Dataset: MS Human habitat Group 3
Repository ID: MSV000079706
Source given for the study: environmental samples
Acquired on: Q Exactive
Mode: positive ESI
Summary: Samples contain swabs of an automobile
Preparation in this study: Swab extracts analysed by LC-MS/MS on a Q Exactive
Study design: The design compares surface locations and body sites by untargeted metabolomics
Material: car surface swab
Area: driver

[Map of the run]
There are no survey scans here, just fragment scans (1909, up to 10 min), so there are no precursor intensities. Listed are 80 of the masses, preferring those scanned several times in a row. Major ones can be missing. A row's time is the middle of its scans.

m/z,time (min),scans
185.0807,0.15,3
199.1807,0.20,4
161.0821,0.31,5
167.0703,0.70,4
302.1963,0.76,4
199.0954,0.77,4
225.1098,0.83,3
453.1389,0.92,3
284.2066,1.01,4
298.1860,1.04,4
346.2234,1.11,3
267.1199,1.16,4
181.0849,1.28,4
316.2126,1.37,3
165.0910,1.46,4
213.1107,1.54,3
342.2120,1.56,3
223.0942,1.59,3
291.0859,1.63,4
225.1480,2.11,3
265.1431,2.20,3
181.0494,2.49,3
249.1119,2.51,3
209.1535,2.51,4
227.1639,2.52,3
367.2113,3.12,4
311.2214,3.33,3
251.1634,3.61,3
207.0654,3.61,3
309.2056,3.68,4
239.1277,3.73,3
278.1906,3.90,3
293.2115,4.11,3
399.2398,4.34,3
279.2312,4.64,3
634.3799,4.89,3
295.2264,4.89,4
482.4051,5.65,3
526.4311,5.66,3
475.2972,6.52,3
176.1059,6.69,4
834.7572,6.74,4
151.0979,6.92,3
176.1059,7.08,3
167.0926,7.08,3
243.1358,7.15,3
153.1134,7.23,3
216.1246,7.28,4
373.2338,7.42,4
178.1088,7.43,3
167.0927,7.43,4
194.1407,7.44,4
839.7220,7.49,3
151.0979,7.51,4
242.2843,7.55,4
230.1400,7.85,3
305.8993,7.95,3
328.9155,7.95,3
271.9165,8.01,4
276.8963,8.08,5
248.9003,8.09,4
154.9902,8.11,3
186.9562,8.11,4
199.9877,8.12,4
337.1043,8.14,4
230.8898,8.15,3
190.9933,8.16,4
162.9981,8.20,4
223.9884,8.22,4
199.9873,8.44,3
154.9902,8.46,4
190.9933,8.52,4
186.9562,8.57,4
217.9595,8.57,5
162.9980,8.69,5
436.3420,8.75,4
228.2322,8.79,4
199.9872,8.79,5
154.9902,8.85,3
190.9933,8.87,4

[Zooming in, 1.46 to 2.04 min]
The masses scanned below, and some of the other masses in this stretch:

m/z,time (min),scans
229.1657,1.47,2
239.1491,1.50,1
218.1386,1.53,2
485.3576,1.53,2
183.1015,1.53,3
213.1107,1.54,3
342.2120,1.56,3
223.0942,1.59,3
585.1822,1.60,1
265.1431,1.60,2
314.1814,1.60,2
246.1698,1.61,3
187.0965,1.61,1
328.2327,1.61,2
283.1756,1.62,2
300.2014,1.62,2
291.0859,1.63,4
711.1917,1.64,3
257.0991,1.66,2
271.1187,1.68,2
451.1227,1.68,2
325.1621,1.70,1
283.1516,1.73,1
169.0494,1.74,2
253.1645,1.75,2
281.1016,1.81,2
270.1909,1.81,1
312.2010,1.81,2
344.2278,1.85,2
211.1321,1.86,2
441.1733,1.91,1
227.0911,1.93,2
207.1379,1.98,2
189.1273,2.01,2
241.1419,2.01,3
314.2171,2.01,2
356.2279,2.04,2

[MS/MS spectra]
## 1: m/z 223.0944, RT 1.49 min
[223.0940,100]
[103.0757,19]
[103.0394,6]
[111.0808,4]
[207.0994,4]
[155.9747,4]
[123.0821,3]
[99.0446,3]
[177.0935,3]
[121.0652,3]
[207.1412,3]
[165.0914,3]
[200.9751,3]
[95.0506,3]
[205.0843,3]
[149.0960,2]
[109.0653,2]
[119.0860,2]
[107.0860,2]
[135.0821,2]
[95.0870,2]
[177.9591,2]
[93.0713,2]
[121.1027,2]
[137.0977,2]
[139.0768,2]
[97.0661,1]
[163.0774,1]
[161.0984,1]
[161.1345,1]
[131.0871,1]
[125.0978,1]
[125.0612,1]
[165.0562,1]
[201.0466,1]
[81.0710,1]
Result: Best ion formula, uncertain: C10H16NaO4+. A better scan would help confirm this.
Peak assignments: 81.0710 C6H9+; 99.0446 C5H7O2+; 103.0394 C4H7O3+; 103.0757 C5H11O2+; 107.0860 C8H11+; 109.0653 C7H9O+; 111.0808 C7H11O+; 119.0860 C9H11+; 121.0652 C8H9O+; 149.0960 C10H13O+; 165.0914 C10H13O2+; 205.0843 C10H14NaO3+ (H2O lost); 223.0940 precursor

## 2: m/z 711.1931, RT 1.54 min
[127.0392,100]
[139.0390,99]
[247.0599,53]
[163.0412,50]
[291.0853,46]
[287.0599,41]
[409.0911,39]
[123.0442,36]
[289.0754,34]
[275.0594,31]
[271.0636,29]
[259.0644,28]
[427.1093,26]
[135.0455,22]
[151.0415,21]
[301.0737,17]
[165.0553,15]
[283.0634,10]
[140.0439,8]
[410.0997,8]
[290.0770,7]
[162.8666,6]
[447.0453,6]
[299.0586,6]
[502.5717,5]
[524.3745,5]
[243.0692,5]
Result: By mass alone: 127.0392 C6H7O3+, 123.0442 C7H7O2+.

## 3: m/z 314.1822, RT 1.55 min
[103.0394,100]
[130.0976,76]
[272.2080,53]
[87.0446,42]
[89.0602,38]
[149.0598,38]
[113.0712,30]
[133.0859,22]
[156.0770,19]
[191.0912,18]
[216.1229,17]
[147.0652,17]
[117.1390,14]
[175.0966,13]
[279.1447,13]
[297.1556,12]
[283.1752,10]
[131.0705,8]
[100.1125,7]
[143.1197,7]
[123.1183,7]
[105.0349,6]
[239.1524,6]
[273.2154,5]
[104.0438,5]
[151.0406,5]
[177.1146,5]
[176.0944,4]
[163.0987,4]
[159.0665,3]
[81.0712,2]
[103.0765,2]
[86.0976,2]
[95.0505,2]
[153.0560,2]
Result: Best ion formula, uncertain: C12H28NO8+. A better scan would help confirm this.
Peak assignments: 87.0446 C4H7O2+; 89.0602 C4H9O2+; 103.0394 C4H7O3+; 131.0705 C6H11O3+; 147.0652 C6H11O4+; 149.0598 C9H9O2+; 216.1229 C10H18NO4+; 279.1447 C12H23O7+ (H2O + NH3 lost); 297.1556 C12H25O8+ (NH3 lost)

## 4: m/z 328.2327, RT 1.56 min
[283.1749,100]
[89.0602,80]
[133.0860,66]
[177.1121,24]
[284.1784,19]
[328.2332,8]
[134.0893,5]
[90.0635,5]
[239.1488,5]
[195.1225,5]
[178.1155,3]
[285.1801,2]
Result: [M+NH4]+ of C14H30O7; best candidate, uncertain: CCOCCOCCOCCOCCOCCOCCO. Likely class: Organooxygen compounds.
Peak assignments: 89.0602 C4H9O2+; 177.1121 C8H17O4+; 195.1225 C8H19O5+; 239.1488 C10H23O6+ (C4H11NO lost); 283.1749 C12H27O7+ (C2H7N lost); 328.2332 precursor
Chance of each structure for C14H30O7 [M+NH4]+: CCOCCOCCOCCOCCOCCOCCO: 62%; none of these: 38%

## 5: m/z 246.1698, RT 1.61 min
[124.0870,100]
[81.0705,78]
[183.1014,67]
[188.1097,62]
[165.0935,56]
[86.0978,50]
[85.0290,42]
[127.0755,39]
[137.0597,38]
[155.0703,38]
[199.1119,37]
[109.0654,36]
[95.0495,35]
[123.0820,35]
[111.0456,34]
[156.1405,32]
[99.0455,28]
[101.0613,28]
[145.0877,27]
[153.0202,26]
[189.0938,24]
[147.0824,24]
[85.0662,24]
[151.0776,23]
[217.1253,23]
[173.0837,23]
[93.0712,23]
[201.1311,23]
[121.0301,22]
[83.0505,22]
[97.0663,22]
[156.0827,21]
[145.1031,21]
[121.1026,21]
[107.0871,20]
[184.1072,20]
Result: Composition C12H24NO4+; not identified further.

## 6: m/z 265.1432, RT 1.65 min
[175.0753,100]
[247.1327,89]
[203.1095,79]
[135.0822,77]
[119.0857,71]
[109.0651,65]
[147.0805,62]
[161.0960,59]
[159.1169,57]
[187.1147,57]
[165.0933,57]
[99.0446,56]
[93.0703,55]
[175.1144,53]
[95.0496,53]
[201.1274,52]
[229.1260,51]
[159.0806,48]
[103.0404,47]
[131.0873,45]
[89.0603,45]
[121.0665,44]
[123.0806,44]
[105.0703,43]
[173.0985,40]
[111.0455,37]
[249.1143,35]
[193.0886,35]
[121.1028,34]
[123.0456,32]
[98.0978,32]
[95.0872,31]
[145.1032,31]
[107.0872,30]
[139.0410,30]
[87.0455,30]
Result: Neutral losses: H2O to 247.1327, CH2O2 + H2O to 201.1274, C6H10O4 to 119.0857. By mass alone: 159.1169 C12H15+, 123.0806 C8H11O+, 119.0857 C9H11+, 109.0651 C7H9O+, 105.0703 C8H9+, 99.0446 C5H7O2+, 95.0496 C6H7O+, 93.0703 C7H9+, 89.0603 C4H9O2+.

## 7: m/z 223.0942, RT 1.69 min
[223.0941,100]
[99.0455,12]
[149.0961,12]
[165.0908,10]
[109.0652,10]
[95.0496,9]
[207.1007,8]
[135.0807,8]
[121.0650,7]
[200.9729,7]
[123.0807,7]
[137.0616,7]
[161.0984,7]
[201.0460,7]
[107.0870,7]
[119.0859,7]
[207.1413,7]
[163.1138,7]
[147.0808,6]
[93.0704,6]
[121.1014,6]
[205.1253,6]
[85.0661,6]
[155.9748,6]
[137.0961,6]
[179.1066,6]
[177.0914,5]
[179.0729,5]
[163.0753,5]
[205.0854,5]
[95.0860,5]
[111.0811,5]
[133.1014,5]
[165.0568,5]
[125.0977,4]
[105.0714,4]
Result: C10H16NaO4+; most likely C10H16O4 as [M+Na]+. No structure assigned.

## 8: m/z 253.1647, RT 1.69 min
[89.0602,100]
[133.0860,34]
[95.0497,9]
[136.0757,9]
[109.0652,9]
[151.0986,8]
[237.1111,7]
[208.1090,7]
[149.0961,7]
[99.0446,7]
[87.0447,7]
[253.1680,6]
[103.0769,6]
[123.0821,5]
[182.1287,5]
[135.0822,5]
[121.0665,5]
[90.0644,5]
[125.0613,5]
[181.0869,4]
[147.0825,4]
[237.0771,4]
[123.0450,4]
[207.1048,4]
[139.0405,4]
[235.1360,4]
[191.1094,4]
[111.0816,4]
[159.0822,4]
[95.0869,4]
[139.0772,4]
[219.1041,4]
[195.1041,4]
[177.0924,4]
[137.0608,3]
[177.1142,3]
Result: Likely 2,5,8,11,14-Pentaoxahexadecan-16-ol, COCCOCCOCCOCCOCCO (C11H24O6, [M+H]+). Likely class: Organooxygen compounds. A better scan would help confirm this.
Peak assignments: 87.0447 C4H7O2+; 89.0602 C4H9O2+; 95.0497 C6H7O+; 99.0446 C5H7O2+; 109.0652 C7H9O+; 123.0450 C7H7O2+; 149.0961 C10H13O+; 253.1680 precursor
Chance of each structure for C11H24O6 [M+H]+: 2,5,8,11,14-Pentaoxahexadecan-16-ol, COCCOCCOCCOCCOCCO: 78%; none of these: 22%

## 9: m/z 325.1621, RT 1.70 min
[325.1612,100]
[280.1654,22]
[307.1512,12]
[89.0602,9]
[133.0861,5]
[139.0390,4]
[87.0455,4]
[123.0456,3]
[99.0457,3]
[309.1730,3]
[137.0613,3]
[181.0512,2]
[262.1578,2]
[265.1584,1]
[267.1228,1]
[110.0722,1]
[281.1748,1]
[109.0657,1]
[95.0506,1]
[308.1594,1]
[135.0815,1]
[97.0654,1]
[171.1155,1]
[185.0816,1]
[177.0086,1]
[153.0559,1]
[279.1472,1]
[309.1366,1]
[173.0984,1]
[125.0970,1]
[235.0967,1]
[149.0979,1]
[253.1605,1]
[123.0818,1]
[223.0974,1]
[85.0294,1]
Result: C15H26NaO6+; most likely C15H26O6 as [M+Na]+. No structure assigned.
Peak assignments: 89.0602 C4H9O2+; 97.0654 C6H9O+; 109.0657 C7H9O+; 135.0815 C9H11O+; 139.0390 C7H7O3+; 185.0816 C9H13O4+; 307.1512 C15H24NaO5+ (H2O lost); 325.1612 precursor

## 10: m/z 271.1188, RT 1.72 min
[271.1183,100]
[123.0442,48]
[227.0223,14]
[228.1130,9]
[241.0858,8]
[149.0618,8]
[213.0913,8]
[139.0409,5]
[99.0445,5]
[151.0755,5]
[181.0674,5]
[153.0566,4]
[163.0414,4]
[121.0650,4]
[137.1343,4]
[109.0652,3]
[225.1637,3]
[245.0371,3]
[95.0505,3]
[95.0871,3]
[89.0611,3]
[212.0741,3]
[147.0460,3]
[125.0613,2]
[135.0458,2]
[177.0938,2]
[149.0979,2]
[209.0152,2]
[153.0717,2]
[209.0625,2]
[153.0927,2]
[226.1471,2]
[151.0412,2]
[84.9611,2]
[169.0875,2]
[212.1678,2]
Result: Neutral losses: HNCO to 228.1130. Tentative formulas, best first: C14H15N4O2+ 0.66. Top candidate: [M+H]+ of C14H14N4O2. Under C14H15N4O2+: assigned ions: 228.1130 C13H14N3O+, 151.0755 C9H11O2+, 123.0442 C7H7O2+, 121.0650 C8H9O+, 109.0652 C7H9O+, 99.0445 C5H7O2+.

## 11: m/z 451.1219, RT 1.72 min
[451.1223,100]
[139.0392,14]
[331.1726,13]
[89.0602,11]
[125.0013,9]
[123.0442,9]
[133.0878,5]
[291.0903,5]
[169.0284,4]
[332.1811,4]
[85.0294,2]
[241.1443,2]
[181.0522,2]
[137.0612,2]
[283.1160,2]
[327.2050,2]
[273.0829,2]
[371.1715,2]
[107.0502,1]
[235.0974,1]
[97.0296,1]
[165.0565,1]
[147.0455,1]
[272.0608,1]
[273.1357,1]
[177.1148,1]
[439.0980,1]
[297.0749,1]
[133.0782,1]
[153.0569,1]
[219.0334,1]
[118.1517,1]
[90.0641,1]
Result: By mass alone: 139.0392 C7H7O3+, 123.0442 C7H7O2+, 89.0602 C4H9O2+.

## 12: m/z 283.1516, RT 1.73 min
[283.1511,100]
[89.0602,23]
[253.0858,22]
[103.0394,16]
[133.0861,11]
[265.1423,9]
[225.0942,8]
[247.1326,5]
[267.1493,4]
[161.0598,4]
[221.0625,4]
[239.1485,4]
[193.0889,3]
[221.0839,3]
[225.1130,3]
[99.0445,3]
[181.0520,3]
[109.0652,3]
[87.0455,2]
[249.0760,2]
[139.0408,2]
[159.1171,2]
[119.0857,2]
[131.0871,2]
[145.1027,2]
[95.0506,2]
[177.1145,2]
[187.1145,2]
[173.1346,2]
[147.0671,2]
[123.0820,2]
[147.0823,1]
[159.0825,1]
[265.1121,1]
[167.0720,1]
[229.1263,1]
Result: Best ion formula, uncertain: C13H24NaO5+.

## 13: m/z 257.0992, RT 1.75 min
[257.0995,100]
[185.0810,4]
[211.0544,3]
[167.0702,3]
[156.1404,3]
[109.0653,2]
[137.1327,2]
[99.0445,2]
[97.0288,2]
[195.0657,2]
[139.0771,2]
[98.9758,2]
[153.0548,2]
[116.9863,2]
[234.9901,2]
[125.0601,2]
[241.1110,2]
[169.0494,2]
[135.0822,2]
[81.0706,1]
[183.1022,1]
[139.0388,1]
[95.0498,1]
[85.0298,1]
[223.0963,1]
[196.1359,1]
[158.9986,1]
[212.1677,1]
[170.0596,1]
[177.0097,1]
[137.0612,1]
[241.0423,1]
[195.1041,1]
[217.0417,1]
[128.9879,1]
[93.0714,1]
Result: Best ion formula, uncertain: C10H18NaO6+. Another ion of the same compound would help confirm this.

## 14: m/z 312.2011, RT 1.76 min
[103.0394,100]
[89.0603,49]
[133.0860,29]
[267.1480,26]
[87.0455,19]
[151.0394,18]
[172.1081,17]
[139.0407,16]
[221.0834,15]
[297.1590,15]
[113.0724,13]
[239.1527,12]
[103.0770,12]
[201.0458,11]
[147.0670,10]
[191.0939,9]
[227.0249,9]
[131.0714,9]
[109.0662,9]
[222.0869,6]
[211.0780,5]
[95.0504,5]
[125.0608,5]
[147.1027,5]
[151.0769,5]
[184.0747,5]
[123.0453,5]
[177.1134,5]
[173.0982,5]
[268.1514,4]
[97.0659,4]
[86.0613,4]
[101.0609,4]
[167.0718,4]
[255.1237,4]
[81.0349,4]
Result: C13H30NO7+; most likely C13H26O7 as [M+NH4]+. No structure assigned. A better scan would help confirm this.
Peak assignments: 89.0603 C4H9O2+; 97.0659 C6H9O+; 101.0609 C5H9O2+; 103.0394 C4H7O3+; 125.0608 C7H9O2+; 131.0714 C6H11O3+; 147.1027 C7H15O3+; 151.0394 C8H7O3+; 177.1134 C8H17O4+; 239.1527 C13H21NO3+•

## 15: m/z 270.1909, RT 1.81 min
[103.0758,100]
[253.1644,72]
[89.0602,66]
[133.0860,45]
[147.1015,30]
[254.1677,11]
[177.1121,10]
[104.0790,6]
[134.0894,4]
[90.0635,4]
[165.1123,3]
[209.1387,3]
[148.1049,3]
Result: Comes out with scan 8, and together they fit one molecule, C11H24O6, as [M+H]+ there and [M+NH4]+ here. C11H24O6, seen as [M+NH4]+; assigned to 2,5,8,11,14-Pentaoxahexadecan-16-ol, COCCOCCOCCOCCOCCO. Likely class: Organooxygen compounds.
Peak assignments: 89.0602 C4H9O2+; 103.0758 C5H11O2+ (piece *CCOCCOC); 147.1015 C7H15O3+ (piece *CCOCCOCCOC); 177.1121 C8H17O4+; 253.1644 C11H25O6+ (NH3 lost)
Chance of each structure for C11H24O6 [M+NH4]+: 2,5,8,11,14-Pentaoxahexadecan-16-ol, COCCOCCOCCOCCOCCO: 95%; none of these: 5%

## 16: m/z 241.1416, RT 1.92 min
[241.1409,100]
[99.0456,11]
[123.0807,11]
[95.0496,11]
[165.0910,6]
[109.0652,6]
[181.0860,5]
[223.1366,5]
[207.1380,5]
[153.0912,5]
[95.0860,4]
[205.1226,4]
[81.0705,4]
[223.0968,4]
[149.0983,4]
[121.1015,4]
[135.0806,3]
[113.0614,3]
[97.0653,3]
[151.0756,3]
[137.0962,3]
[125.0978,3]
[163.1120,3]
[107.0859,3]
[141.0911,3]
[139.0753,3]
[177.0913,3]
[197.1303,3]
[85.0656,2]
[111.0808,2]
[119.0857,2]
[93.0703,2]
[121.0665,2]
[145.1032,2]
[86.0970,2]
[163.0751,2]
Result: By mass alone: 86.0970 C5H12N+, 85.0656 C5H9O+.

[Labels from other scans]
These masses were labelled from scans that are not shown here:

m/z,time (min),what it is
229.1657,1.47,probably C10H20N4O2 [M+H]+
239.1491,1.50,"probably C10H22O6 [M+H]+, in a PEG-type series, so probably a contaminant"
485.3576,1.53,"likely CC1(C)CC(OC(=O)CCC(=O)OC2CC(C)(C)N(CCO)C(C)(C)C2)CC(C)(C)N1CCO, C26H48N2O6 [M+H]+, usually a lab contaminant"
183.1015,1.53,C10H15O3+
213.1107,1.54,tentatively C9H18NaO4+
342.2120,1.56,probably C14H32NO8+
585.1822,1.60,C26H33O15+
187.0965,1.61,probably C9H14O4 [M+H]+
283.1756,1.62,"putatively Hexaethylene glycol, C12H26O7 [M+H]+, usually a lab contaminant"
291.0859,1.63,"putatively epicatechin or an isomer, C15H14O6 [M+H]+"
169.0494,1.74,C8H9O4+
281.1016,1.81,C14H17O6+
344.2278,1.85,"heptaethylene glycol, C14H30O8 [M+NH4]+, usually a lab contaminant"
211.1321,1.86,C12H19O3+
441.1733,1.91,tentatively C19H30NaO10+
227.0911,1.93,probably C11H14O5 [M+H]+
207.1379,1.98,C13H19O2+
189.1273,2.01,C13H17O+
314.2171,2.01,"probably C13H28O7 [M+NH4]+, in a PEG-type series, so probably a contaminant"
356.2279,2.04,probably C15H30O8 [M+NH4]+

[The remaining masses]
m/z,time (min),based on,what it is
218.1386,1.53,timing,probably [M+NH4]+ of the molecule that gives 223.0942 (C10H16O4)
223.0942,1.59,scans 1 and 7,probably C10H16O4 [M+Na]+
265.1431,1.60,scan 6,unlabelled
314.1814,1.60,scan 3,tentatively C12H28NO8+
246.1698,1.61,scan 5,probably C12H24NO4+
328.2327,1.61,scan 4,"tentatively CCOCCOCCOCCOCCOCCOCCO, C14H30O7 [M+NH4]+, usually a lab contaminant"
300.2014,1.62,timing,"probably [M+NH4]+ of the molecule that gives 283.1756 (putatively Hexaethylene glycol), usually a lab contaminant"
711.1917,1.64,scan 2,unlabelled
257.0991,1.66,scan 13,tentatively C10H18NaO6+
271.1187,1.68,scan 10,unlabelled
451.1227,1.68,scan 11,unlabelled
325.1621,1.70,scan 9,probably C15H26O6 [M+Na]+
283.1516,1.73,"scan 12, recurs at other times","tentatively C13H24NaO5+ (perhaps background, or a peak's tail)"
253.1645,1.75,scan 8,"likely 2,5,8,11,14-Pentaoxahexadecan-16-ol, C11H24O6 [M+H]+, usually a lab contaminant"
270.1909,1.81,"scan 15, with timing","probably [M+NH4]+ of the molecule that gives 253.1645 (likely 2,5,8,11,14-Pentaoxahexadecan-16-ol), usually a lab contaminant"
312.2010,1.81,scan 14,probably C13H26O7 [M+NH4]+
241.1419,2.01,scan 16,unlabelled

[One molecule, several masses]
- At 1.59 min, 2 masses probably come from one molecule, C10H16O4: 223.0942 [M+Na]+ and 218.1386 [M+NH4]+.
- At 1.62 min, 2 masses probably come from one molecule, putatively Hexaethylene glycol (C12H26O7), usually a lab contaminant: 283.1756 [M+H]+ and 300.2014 [M+NH4]+.
- At 1.75 min, 2 masses probably come from one molecule, likely 2,5,8,11,14-Pentaoxahexadecan-16-ol (C11H24O6), usually a lab contaminant: 253.1645 [M+H]+ and 270.1909 [M+NH4]+.